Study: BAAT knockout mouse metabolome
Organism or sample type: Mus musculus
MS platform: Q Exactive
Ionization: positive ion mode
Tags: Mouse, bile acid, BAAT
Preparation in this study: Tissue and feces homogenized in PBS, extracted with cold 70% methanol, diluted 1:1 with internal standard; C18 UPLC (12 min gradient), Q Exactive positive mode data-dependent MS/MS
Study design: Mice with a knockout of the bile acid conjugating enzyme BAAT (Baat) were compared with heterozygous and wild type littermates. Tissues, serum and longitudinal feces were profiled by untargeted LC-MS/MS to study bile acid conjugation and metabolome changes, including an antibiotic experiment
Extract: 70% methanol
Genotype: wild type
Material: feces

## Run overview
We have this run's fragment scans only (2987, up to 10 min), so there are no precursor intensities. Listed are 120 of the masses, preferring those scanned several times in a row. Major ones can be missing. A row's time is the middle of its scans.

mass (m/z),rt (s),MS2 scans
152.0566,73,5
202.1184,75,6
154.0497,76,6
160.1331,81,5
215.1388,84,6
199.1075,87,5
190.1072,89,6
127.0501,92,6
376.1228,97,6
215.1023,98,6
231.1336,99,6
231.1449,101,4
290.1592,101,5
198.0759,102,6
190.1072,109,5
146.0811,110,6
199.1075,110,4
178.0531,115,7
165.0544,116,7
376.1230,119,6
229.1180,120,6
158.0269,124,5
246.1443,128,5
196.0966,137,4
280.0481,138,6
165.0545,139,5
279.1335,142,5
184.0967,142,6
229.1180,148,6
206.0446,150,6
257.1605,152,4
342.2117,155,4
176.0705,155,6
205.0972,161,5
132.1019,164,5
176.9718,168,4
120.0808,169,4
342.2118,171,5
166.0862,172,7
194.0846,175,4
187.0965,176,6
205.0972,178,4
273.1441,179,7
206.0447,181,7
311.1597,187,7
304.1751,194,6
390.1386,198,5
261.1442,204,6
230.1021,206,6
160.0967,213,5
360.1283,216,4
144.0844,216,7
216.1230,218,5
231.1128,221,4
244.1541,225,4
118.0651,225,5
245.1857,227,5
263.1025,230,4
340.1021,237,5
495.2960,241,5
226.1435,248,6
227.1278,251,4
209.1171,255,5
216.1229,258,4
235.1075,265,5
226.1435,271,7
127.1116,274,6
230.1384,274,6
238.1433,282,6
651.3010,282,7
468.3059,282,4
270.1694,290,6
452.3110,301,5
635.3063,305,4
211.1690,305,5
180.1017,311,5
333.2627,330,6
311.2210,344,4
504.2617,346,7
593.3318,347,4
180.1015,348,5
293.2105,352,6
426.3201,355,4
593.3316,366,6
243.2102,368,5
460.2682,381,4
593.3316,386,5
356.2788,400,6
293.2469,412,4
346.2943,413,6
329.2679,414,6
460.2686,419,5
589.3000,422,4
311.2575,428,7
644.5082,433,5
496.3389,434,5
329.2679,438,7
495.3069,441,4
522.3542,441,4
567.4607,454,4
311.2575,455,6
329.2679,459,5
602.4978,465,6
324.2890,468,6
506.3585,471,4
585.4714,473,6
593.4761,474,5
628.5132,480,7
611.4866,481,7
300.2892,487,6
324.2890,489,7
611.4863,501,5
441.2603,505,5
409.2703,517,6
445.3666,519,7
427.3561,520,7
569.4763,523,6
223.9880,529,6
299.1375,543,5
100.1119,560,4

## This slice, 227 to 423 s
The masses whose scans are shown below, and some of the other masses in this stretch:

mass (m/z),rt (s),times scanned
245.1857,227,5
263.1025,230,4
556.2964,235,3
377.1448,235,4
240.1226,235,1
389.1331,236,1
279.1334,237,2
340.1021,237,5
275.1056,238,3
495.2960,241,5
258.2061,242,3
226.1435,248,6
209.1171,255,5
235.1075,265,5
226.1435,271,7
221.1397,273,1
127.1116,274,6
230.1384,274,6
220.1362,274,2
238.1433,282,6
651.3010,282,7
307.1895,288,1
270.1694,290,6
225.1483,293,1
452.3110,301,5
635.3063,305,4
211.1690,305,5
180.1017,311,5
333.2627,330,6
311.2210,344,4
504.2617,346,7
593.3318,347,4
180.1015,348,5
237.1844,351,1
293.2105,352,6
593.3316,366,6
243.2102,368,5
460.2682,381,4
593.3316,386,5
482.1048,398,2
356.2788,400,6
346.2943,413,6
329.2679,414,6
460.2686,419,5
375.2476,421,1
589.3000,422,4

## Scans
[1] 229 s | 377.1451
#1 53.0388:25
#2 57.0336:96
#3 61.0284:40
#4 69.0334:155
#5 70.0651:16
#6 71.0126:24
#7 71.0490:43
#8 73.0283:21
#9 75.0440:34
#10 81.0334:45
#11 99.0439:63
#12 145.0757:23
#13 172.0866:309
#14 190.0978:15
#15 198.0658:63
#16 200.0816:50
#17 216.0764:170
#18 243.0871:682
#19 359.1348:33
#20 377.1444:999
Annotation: Neutral formula C17H20N4O6 ([M+H]+); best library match Riboflavin, SMILES Cc1cc2nc3c(=O)[nH]c(=O)nc-3n(CC(O)C(O)C(O)CO)c2cc1C. Belongs to Pteridines and derivatives.
Annotated peaks: 53.0388 C4H5+; 57.0336 C3H5O+; 61.0284 C2H5O2+; 69.0334 C4H5O+; 71.0126 C3H3O2+; 71.0490 C4H7O+; 73.0283 C3H5O2+; 75.0440 C3H7O2+; 81.0334 C5H5O+; 99.0439 C5H7O2+; 172.0866 C10H10N3+; 190.0978 C10H12N3O+; 198.0658 C11H8N3O+; 200.0816 C11H10N3O+; 216.0764 C11H10N3O2+; 243.0871 C12H11N4O2+; 359.1348 C17H19N4O5+ (H2O lost); 377.1444 C17H21N4O6+ precursor

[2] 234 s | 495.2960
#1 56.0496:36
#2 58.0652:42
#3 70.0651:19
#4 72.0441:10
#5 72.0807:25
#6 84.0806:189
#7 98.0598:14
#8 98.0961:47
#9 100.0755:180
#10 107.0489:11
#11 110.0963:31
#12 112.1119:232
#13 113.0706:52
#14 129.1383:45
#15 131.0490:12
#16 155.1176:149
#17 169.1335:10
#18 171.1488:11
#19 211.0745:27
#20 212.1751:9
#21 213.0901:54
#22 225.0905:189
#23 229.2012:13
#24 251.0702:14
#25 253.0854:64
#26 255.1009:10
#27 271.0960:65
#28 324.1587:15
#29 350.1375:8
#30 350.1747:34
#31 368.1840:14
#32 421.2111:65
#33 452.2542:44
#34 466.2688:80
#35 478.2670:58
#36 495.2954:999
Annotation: Ion C28H39N4O4+, likely [M+H]+ of C28H38N4O4; structure open. Likely class: Macrolactams.
Annotated peaks: 56.0496 C3H6N+; 58.0652 C3H8N+; 70.0651 C4H8N+; 72.0441 C3H6NO+; 72.0807 C4H10N+; 84.0806 C5H10N+; 98.0598 C5H8NO+; 98.0961 C6H12N+; 100.0755 C5H10NO+; 107.0489 C7H7O+; 110.0963 C7H12N+; 112.1119 C7H14N+; 113.0706 C5H9N2O+; 129.1383 C7H17N2+; 131.0490 C9H7O+; 155.1176 C8H15N2O+; 169.1335 C9H17N2O+; 171.1488 C9H19N2O+; 211.0745 C14H11O2+; 212.1751 C11H22N3O+; 213.0901 C14H13O2+; 225.0905 C15H13O2+; 229.2012 C11H25N4O+; 251.0702 C16H11O3+; 253.0854 C16H13O3+; 255.1009 C16H15O3+; 271.0960 C16H15O4+; 324.1587 C20H22NO3+; 350.1747 C22H24NO3+; 368.1840 C22H26NO4+; 421.2111 C25H29N2O4+ (C3H10N2 lost); 452.2542 C26H34N3O4+ (C2H5N lost); 466.2688 C27H36N3O4+ (CH3N lost); 495.2954 C28H39N4O4+ precursor
Candidates for C28H38N4O4 [M+H]+, with the chance of each: O=C1CC2NCCCNCCCCN(CCCN1)C(=O)CCc1ccc(O)c(c1)Oc1ccc2cc1 (in silico) (0.17); O=C1CC2NCCCNCCCCN(CCCN1)C(=O)C(Cc1ccc(O)cc1)c1cc2ccc1O (in silico) (0.03); other (0.80)

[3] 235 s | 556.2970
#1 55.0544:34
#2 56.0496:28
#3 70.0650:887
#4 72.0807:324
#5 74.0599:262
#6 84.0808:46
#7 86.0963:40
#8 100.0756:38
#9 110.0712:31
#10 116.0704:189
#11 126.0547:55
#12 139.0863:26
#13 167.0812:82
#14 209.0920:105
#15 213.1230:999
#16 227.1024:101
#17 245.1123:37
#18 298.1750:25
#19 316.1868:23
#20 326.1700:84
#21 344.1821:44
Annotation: Ion C25H42N5O9+, likely [M+H]+ of C25H41N5O9; structure open. Likely class: Polypeptides.
Annotated peaks: 70.0650 C4H8N+; 72.0807 C4H10N+; 74.0599 C3H8NO+; 84.0808 C5H10N+; 86.0963 C5H12N+; 116.0704 C5H10NO2+; 126.0547 C6H8NO2+; 167.0812 C8H11N2O2+; 209.0920 C10H13N2O3+; 213.1230 C10H17N2O3+; 227.1024 C10H15N2O4+; 326.1700 C15H24N3O5+
Candidates for C25H41N5O9 [M+H]+, with the chance of each: CC(=O)NC(C(=O)NC(C(=O)NC(C(=O)N1CCCC1C(=O)N1CCCC1C(=O)O)C(C)C)C(C)O)C(C)O (in silico) (0.20); other (0.80)

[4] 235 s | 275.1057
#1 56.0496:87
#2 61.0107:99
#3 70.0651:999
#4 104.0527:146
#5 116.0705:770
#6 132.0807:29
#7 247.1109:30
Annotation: Ion C11H19N2O4S+, likely [M+H]+ of C11H18N2O4S; structure open. Likely class: Carboxylic acids and derivatives.
Annotated peaks: 56.0496 C3H6N+; 61.0107 C2H5S+; 70.0651 C4H8N+; 104.0527 C4H10NS+; 116.0705 C5H10NO2+
Candidates for C11H18N2O4S [M+H]+, with the chance of each: CSCCC(NC=O)C(=O)N1CCCC1C(=O)O (in silico) (0.23); other (0.77)

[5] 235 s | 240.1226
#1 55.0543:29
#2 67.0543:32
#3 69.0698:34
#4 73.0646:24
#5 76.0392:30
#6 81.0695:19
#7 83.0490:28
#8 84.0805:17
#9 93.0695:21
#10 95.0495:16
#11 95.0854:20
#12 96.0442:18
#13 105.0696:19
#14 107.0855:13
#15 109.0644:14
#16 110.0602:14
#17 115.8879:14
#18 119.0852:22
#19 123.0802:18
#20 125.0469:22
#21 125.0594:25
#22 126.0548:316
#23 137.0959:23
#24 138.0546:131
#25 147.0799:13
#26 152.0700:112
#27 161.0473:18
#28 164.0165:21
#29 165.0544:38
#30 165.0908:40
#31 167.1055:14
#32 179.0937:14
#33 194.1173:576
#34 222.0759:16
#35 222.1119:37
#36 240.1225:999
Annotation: Ion C12H18NO4+, likely [M+H]+ of C12H17NO4; structure open. Likely class: Carboxylic acids and derivatives.
Annotated peaks: 55.0543 C4H7+; 67.0543 C5H7+; 69.0698 C5H9+; 73.0646 C4H9O+; 76.0392 C2H6NO2+; 83.0490 C5H7O+; 125.0594 C7H9O2+; 126.0548 C6H8NO2+; 137.0959 C9H13O+; 138.0546 C7H8NO2+; 152.0700 C8H10NO2+ (C4H8O2 lost); 165.0544 C9H9O3+ (C3H9NO lost); 165.0908 C10H13O2+ (C2H5NO2 lost); 194.1173 C11H16NO2+ (CH2O2 lost); 222.1119 C12H16NO3+ (H2O lost); 240.1225 C12H18NO4+ precursor
Candidates for C12H17NO4 [M+H]+, with the chance of each: Cc1c(O)c(=O)ccn1C(CC(C)C)C(=O)O (0.14); Cc1cc(O)cc(=O)n1C(CC(C)C)C(=O)O (0.10); CCC(C)C(C(=O)O)n1ccc(=O)c(O)c1C (0.04); other (0.72)

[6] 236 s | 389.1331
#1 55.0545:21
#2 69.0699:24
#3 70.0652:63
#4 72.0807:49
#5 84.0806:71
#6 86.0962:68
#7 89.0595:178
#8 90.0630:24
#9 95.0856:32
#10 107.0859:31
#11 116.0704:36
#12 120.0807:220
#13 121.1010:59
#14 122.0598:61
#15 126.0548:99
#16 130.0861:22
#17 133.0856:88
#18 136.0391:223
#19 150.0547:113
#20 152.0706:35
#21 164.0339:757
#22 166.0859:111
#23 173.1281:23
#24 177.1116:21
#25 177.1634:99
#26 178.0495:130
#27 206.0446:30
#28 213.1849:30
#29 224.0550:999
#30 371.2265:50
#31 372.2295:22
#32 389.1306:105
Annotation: Ion C19H21N2O7+, likely [M+H]+ of C19H20N2O7; structure open. Likely class: Carboxylic acids and derivatives.
Annotated peaks: 70.0652 C4H8N+; 72.0807 C4H10N+; 84.0806 C5H10N+; 86.0962 C5H12N+; 89.0595 C4H9O2+; 120.0807 C8H10N+; 121.1010 C9H13+; 122.0598 C7H8NO+; 126.0548 C6H8NO2+; 133.0856 C6H13O3+; 136.0391 C7H6NO2+; 150.0547 C8H8NO2+; 164.0339 C8H6NO3+; 166.0859 C9H12NO2+; 178.0495 C9H8NO3+; 224.0550 C10H10NO5+; 389.1306 C19H21N2O7+ precursor

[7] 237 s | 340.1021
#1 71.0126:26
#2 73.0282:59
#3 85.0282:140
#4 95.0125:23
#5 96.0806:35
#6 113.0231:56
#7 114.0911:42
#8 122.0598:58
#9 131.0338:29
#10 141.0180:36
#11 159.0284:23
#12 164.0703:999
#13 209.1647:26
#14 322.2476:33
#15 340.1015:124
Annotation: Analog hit: Acetaminophen glucuronide | CC(=O)Nc1ccc(OC2OC(C(=O)O)C(O)C(O)C2O)cc1 | [M+H]+ | delta +12.0000 | +C. So [M+H]+ of C15H17NO8. The scaffold is a hypothesis.
Annotated peaks: 71.0126 C3H3O2+; 73.0282 C3H5O2+; 85.0282 C4H5O2+; 95.0125 C5H3O2+; 113.0231 C5H5O3+; 122.0598 C7H8NO+; 141.0180 C6H5O4+; 164.0703 C9H10NO2+; 340.1015 C15H18NO8+ precursor

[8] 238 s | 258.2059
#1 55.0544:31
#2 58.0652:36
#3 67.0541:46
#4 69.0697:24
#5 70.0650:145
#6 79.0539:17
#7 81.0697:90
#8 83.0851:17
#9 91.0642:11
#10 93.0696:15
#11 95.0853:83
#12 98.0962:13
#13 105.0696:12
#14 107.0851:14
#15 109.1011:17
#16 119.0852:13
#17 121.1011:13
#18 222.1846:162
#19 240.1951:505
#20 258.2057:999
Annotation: Ion C14H28NO3+, likely [M+H]+ of C14H27NO3; structure open. Likely class: Fatty Acyls.
Annotated peaks: 55.0544 C4H7+; 58.0652 C3H8N+; 67.0541 C5H7+; 69.0697 C5H9+; 70.0650 C4H8N+; 81.0697 C6H9+; 95.0853 C7H11+; 222.1846 C14H24NO+ (2 H2O lost); 240.1951 C14H26NO2+ (H2O lost); 258.2057 C14H28NO3+ precursor
Candidates for C14H27NO3 [M+H]+, with the chance of each: CC1NC(CCCCCCCC(=O)O)CCC1O (0.46); other (0.54)

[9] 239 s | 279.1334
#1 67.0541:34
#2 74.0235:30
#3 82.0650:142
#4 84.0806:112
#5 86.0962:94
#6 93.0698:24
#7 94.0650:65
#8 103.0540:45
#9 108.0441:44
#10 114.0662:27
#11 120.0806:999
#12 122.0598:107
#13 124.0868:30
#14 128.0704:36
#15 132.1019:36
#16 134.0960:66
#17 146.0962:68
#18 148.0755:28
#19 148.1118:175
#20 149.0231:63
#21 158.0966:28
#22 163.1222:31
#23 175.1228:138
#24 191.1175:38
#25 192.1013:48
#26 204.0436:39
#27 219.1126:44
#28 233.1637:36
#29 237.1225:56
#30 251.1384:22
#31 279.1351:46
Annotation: Best ion formula, uncertain: C14H19N2O4+.
Annotated peaks: 82.0650 C5H8N+; 84.0806 C5H10N+; 86.0962 C5H12N+; 94.0650 C6H8N+; 103.0540 C8H7+; 108.0441 C6H6NO+; 120.0806 C8H10N+; 122.0598 C7H8NO+; 134.0960 C9H12N+; 146.0962 C10H12N+; 148.1118 C10H14N+; 149.0231 C8H5O3+; 175.1228 C11H15N2+; 192.1013 C11H14NO2+ (C3H5NO2 lost); 219.1126 C12H15N2O2+ (C2H4O2 lost); 237.1225 C12H17N2O3+ (C2H2O lost); 279.1351 C14H19N2O4+ precursor

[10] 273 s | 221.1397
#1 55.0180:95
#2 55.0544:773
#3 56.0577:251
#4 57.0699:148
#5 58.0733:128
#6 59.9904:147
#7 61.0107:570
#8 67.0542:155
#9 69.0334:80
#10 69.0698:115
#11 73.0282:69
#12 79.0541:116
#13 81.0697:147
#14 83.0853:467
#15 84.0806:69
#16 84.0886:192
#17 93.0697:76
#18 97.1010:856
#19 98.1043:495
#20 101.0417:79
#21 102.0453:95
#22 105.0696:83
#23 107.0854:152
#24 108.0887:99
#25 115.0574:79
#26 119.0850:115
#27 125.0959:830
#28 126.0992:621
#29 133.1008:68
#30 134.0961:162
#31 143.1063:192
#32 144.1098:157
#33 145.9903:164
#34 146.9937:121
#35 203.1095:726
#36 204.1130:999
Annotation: Composition C10H22NO2S+; not identified further. What was isolated is the M+1 isotope of that ion.

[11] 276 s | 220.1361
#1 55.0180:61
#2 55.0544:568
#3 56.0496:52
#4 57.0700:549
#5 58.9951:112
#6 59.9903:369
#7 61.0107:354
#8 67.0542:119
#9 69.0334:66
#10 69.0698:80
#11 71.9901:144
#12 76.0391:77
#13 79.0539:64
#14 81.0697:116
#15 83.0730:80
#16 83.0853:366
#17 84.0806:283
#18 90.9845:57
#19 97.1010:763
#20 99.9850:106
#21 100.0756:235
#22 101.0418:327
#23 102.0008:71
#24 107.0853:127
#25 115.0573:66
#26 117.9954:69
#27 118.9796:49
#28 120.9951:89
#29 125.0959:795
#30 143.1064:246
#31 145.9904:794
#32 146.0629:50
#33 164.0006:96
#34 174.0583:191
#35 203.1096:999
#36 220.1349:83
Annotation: Best ion formula, uncertain: C10H22NO2S+.
Annotated peaks: 55.0180 C3H3O+; 55.0544 C4H7+; 56.0496 C3H6N+; 57.0700 C4H9+; 58.9951 C2H3S+; 59.9903 CH2NS+; 61.0107 C2H5S+; 67.0542 C5H7+; 69.0334 C4H5O+; 69.0698 C5H9+; 71.9901 C2H2NS+; 76.0391 C2H6NO2+; 79.0539 C6H7+; 81.0697 C6H9+; 83.0853 C6H11+; 84.0806 C5H10N+; 90.9845 C2H3O2S+; 97.1010 C7H13+; 100.0756 C5H10NO+; 101.0418 C5H9S+; 102.0008 C3H4NOS+; 107.0853 C8H11+; 115.0573 C6H11S+; 125.0959 C8H13O+; 143.1064 C8H15O2+ (C2H7NS lost); 146.0629 C6H12NOS+ (C4H10O lost); 203.1096 C10H19O2S+ (NH3 lost); 220.1349 C10H22NO2S+ precursor

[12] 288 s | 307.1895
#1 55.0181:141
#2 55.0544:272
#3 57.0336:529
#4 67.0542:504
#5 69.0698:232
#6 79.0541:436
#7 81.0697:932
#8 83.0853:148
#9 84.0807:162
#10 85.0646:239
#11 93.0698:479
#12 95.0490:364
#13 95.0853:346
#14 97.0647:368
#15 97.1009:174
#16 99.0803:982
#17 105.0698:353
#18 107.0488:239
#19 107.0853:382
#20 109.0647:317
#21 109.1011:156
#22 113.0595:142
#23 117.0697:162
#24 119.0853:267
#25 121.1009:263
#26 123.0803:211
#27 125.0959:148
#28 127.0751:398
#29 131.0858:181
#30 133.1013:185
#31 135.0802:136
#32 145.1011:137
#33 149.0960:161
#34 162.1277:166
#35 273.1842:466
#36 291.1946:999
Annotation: Small ions: 162.1277 C11H16N+, 149.0960 C10H13O+, 145.1011 C11H13+, 135.0802 C9H11O+, 133.1013 C10H13+, 131.0858 C10H11+, 127.0751 C7H11O2+, 125.0959 C8H13O+, 123.0803 C8H11O+, 121.1009 C9H13+, 119.0853 C9H11+, 117.0697 C9H9+, 113.0595 C6H9O2+, 109.1011 C8H13+, 109.0647 C7H9O+, 107.0853 C8H11+, 107.0488 C7H7O+, 105.0698 C8H9+, 99.0803 C6H11O+, 97.1009 C7H13+, 97.0647 C6H9O+, 95.0853 C7H11+, 95.0490 C6H7O+, 93.0698 C7H9+, 85.0646 C5H9O+, 84.0807 C5H10N+, 83.0853 C6H11+, 81.0697 C6H9+, 79.0541 C6H7+, 69.0698 C5H9+, 67.0542 C5H7+, 57.0336 C3H5O+, 55.0544 C4H7+, 55.0181 C3H3O+. Commonly read as 84.0807 (lysine or pipecolate immonium), though other structures fit.

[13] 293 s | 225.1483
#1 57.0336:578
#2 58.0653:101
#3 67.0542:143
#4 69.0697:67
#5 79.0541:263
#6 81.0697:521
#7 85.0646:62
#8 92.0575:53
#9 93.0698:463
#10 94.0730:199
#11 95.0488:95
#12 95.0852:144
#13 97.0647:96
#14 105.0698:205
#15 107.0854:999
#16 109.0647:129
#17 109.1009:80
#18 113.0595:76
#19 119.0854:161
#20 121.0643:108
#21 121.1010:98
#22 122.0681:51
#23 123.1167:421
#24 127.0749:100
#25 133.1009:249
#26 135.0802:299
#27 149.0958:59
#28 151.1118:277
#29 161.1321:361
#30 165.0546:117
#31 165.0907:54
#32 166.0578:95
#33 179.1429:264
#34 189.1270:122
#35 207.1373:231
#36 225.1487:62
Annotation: Composition C13H21O3+; not identified further. This scan alone may not settle the call.
Annotated peaks: 57.0336 C3H5O+; 67.0542 C5H7+; 69.0697 C5H9+; 79.0541 C6H7+; 81.0697 C6H9+; 85.0646 C5H9O+; 93.0698 C7H9+; 95.0488 C6H7O+; 95.0852 C7H11+; 97.0647 C6H9O+; 105.0698 C8H9+; 107.0854 C8H11+; 109.0647 C7H9O+; 109.1009 C8H13+; 113.0595 C6H9O2+; 119.0854 C9H11+; 121.0643 C8H9O+; 121.1010 C9H13+; 123.1167 C9H15+; 127.0749 C7H11O2+ (C6H10O lost); 133.1009 C10H13+ (C3H8O3 lost); 135.0802 C9H11O+ (C4H10O2 lost); 149.0958 C10H13O+ (C3H8O2 lost); 151.1118 C10H15O+ (C3H6O2 lost); 161.1321 C12H17+ (CH2O2 + H2O lost); 165.0907 C10H13O2+ (C3H8O lost); 179.1429 C12H19O+ (CH2O2 lost); 189.1270 C13H17O+ (2 H2O lost); 207.1373 C13H19O2+ (H2O lost); 225.1487 C13H21O3+ precursor

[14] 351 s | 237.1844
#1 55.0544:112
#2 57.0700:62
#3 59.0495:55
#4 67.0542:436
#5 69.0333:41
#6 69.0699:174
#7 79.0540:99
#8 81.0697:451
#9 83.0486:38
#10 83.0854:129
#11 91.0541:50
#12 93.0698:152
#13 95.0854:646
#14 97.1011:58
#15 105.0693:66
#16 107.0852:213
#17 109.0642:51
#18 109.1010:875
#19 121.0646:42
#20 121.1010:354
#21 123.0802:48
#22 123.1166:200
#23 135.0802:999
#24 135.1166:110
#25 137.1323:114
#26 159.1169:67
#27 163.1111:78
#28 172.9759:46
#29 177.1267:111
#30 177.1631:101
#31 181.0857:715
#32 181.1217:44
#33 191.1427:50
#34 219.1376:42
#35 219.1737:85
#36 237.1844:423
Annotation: Ion C15H25O2+, likely [M+H]+ of C15H24O2; structure open.
Annotated peaks: 55.0544 C4H7+; 57.0700 C4H9+; 59.0495 C3H7O+; 67.0542 C5H7+; 69.0333 C4H5O+; 69.0699 C5H9+; 79.0540 C6H7+; 81.0697 C6H9+; 83.0854 C6H11+; 91.0541 C7H7+; 93.0698 C7H9+; 95.0854 C7H11+; 97.1011 C7H13+; 105.0693 C8H9+; 107.0852 C8H11+; 109.0642 C7H9O+; 109.1010 C8H13+; 121.0646 C8H9O+; 121.1010 C9H13+; 123.0802 C8H11O+; 123.1166 C9H15+; 135.0802 C9H11O+; 135.1166 C10H15+; 137.1323 C10H17+; 159.1169 C12H15+; 163.1111 C11H15O+ (C4H10O lost); 177.1267 C12H17O+ (C3H8O lost); 177.1631 C13H21+ (C2H4O2 lost); 181.1217 C11H17O2+ (C4H8 lost); 191.1427 C13H19O+ (C2H6O lost); 219.1737 C15H23O+ (H2O lost); 237.1844 C15H25O2+ precursor
Candidates for C15H24O2 [M+H]+, with the chance of each: farnesoic acid, CC(C)=CCCC(C)=CCCC(C)=CC(=O)O (0.09); Sanghuanglin, C=C1CCCC(C)(C)C1CCC(C)=CC(=O)O (0.05); other (0.86)

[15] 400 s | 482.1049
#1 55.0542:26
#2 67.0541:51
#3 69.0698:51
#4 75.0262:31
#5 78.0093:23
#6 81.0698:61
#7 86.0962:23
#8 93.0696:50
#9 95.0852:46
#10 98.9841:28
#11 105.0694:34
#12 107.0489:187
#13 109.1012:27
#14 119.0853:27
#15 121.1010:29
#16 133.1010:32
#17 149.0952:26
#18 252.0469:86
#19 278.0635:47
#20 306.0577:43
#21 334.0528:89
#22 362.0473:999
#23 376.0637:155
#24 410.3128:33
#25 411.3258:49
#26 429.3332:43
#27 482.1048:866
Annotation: Candidate ion formulas, none certain: C17H25NO13P+, score 0.37; C28H20NO5S+, score 0.18; C22H21NNaO10+, score 0.16. Small ions: 107.0489 C7H7O+, 81.0698 C6H9+, 69.0698 C5H9+, 67.0541 C5H7+.

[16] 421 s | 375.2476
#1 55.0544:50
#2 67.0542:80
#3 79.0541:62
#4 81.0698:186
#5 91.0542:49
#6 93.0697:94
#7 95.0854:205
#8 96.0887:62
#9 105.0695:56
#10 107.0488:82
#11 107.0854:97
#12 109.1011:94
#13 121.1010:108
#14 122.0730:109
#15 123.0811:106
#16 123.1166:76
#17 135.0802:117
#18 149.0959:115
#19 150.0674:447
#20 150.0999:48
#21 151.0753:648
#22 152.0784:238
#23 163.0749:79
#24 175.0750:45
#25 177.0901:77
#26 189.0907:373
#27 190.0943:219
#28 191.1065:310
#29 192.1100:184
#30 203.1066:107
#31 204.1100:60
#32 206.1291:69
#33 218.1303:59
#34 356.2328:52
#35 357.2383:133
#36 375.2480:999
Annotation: Candidate ion formulas, none certain: C18H35N2O6+, score 0.89. If right, neutral C18H34N2O6, [M+H]+. Assuming C18H35N2O6+: peaks explained: 357.2383 C18H33N2O5+, 203.1066 C13H15O2+, 191.1065 C12H15O2+, 189.0907 C12H13O2+, 177.0901 C11H13O2+, 175.0750 C11H11O2+, 163.0749 C10H11O2+, 151.0753 C9H11O2+, 149.0959 C10H13O+, 135.0802 C9H11O+, 123.1166 C9H15+, 123.0811 C8H11O+, 121.1010 C9H13+, 109.1011 C8H13+, 107.0854 C8H11+, 107.0488 C7H7O+, 105.0695 C8H9+, 95.0854 C7H11+, 93.0697 C7H9+, 91.0542 C7H7+, 81.0698 C6H9+, 79.0541 C6H7+, 67.0542 C5H7+, 55.0544 C4H7+. Mass differences fit H2O to 357.2383.

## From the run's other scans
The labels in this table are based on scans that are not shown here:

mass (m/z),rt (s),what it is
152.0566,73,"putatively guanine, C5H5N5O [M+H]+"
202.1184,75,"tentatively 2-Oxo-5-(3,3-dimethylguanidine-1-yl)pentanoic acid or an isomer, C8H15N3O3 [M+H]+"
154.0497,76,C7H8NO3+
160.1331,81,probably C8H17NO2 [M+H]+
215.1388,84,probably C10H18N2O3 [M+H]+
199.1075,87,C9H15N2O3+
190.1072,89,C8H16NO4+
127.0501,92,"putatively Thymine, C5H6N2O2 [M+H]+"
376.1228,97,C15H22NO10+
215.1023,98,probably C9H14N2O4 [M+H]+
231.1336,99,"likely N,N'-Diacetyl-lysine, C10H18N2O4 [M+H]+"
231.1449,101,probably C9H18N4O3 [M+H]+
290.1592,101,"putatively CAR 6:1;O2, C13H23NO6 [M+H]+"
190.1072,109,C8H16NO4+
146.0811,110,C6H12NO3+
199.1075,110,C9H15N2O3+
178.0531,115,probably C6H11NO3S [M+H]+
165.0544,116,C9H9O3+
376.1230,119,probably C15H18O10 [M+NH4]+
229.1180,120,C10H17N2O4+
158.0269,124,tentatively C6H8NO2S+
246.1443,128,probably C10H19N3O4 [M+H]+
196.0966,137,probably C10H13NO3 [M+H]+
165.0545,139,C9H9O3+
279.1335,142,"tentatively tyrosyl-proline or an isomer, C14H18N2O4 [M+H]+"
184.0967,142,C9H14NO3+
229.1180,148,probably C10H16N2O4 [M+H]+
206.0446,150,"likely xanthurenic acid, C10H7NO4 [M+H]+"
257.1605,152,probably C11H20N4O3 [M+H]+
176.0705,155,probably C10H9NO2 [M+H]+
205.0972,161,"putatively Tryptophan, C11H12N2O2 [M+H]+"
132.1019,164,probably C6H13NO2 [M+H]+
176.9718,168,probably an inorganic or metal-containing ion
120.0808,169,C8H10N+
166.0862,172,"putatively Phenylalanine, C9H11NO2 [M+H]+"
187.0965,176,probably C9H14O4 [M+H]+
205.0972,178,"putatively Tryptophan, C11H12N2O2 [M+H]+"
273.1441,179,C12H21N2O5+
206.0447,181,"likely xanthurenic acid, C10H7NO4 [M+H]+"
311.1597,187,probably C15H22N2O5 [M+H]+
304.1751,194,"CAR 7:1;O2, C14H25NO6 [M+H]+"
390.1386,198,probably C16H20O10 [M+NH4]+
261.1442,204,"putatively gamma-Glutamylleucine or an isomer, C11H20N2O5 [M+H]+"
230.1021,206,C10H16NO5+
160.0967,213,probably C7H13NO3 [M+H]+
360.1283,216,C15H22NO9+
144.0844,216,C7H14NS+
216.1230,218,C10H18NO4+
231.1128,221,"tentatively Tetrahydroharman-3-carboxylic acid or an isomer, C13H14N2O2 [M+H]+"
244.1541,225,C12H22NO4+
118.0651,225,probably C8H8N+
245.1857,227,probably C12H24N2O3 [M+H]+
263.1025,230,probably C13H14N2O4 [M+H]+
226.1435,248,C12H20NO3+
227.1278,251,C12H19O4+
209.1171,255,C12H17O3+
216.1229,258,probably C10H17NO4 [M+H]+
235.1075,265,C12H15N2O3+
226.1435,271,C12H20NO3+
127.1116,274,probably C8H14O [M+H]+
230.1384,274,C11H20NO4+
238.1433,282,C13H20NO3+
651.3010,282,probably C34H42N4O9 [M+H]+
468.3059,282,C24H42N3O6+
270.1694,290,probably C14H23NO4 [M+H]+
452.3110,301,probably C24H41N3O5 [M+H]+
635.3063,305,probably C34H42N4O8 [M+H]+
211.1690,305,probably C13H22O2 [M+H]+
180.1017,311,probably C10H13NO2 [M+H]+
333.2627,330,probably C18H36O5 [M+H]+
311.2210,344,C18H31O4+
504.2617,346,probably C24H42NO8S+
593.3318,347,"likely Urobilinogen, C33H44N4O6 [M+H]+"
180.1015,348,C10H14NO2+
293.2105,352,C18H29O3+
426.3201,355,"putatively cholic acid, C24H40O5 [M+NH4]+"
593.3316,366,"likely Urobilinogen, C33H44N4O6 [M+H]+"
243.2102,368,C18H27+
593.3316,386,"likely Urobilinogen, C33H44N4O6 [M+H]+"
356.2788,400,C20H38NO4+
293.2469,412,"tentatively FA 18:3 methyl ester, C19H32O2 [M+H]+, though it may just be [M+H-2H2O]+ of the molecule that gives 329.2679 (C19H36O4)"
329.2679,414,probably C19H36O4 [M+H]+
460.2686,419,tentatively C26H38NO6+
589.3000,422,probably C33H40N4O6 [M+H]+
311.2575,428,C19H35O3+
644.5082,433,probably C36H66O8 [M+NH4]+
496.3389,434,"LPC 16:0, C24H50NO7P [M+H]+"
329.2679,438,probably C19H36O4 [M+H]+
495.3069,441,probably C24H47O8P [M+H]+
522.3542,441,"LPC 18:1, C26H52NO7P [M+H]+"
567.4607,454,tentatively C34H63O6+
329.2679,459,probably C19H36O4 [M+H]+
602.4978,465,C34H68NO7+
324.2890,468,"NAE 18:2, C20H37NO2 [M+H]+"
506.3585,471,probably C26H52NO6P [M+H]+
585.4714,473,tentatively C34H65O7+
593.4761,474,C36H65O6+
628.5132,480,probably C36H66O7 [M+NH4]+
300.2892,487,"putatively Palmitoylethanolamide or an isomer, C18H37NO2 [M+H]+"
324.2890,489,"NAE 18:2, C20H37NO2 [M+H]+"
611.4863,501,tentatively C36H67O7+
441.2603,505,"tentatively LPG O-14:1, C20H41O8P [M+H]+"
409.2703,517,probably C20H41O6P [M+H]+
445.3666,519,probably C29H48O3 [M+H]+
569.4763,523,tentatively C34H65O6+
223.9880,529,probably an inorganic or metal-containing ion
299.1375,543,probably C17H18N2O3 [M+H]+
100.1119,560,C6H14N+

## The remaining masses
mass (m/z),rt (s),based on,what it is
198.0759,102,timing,probably [M+H-NH3]+ of the molecule that gives 215.1023 (C9H14N2O4)
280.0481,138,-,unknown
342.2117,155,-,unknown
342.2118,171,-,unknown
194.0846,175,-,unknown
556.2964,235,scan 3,probably C25H41N5O9 [M+H]+
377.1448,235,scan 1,"putatively Riboflavin, C17H20N4O6 [M+H]+"
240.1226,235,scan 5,probably C12H17NO4 [M+H]+
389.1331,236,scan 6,probably C19H20N2O7 [M+H]+
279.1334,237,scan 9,tentatively C14H19N2O4+
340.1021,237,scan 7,probably C15H17NO8 [M+H]+
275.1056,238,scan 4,probably C11H18N2O4S [M+H]+
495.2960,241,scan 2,probably C28H38N4O4 [M+H]+
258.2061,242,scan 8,probably C14H27NO3 [M+H]+
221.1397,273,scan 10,perhaps an isotope peak of C10H22NO2S+
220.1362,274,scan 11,tentatively C10H22NO2S+
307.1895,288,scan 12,unknown
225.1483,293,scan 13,probably C13H21O3+
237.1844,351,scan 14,probably C15H24O2 [M+H]+
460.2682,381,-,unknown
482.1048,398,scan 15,unknown
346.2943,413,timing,probably [M+NH4]+ of the molecule that gives 329.2679 (C19H36O4)
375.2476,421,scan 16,unknown
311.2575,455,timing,probably [M+H-H2O]+ of the molecule that gives 329.2679 (C19H36O4)
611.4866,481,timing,probably [M+H]+ of the molecule that gives 628.5132 (C36H66O7)
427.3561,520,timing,probably [M+H-H2O]+ of the molecule that gives 445.3666 (C29H48O3)

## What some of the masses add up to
- At 98 s, 2 masses probably come from one molecule, C9H14N2O4: 215.1023 [M+H]+ and 198.0759 [M+H-NH3]+.
- At 414 s, 2 masses probably come from one molecule, C19H36O4: 329.2679 [M+H]+ and 346.2943 [M+NH4]+.
- At 459 s, 2 masses probably come from one molecule, C19H36O4: 329.2679 [M+H]+ and 311.2575 [M+H-H2O]+.
- At 480 s, 2 masses probably come from one molecule, C36H66O7: 628.5132 [M+NH4]+ and 611.4866 [M+H]+.
- At 519 s, 2 masses probably come from one molecule, C29H48O3: 445.3666 [M+H]+ and 427.3561 [M+H-H2O]+.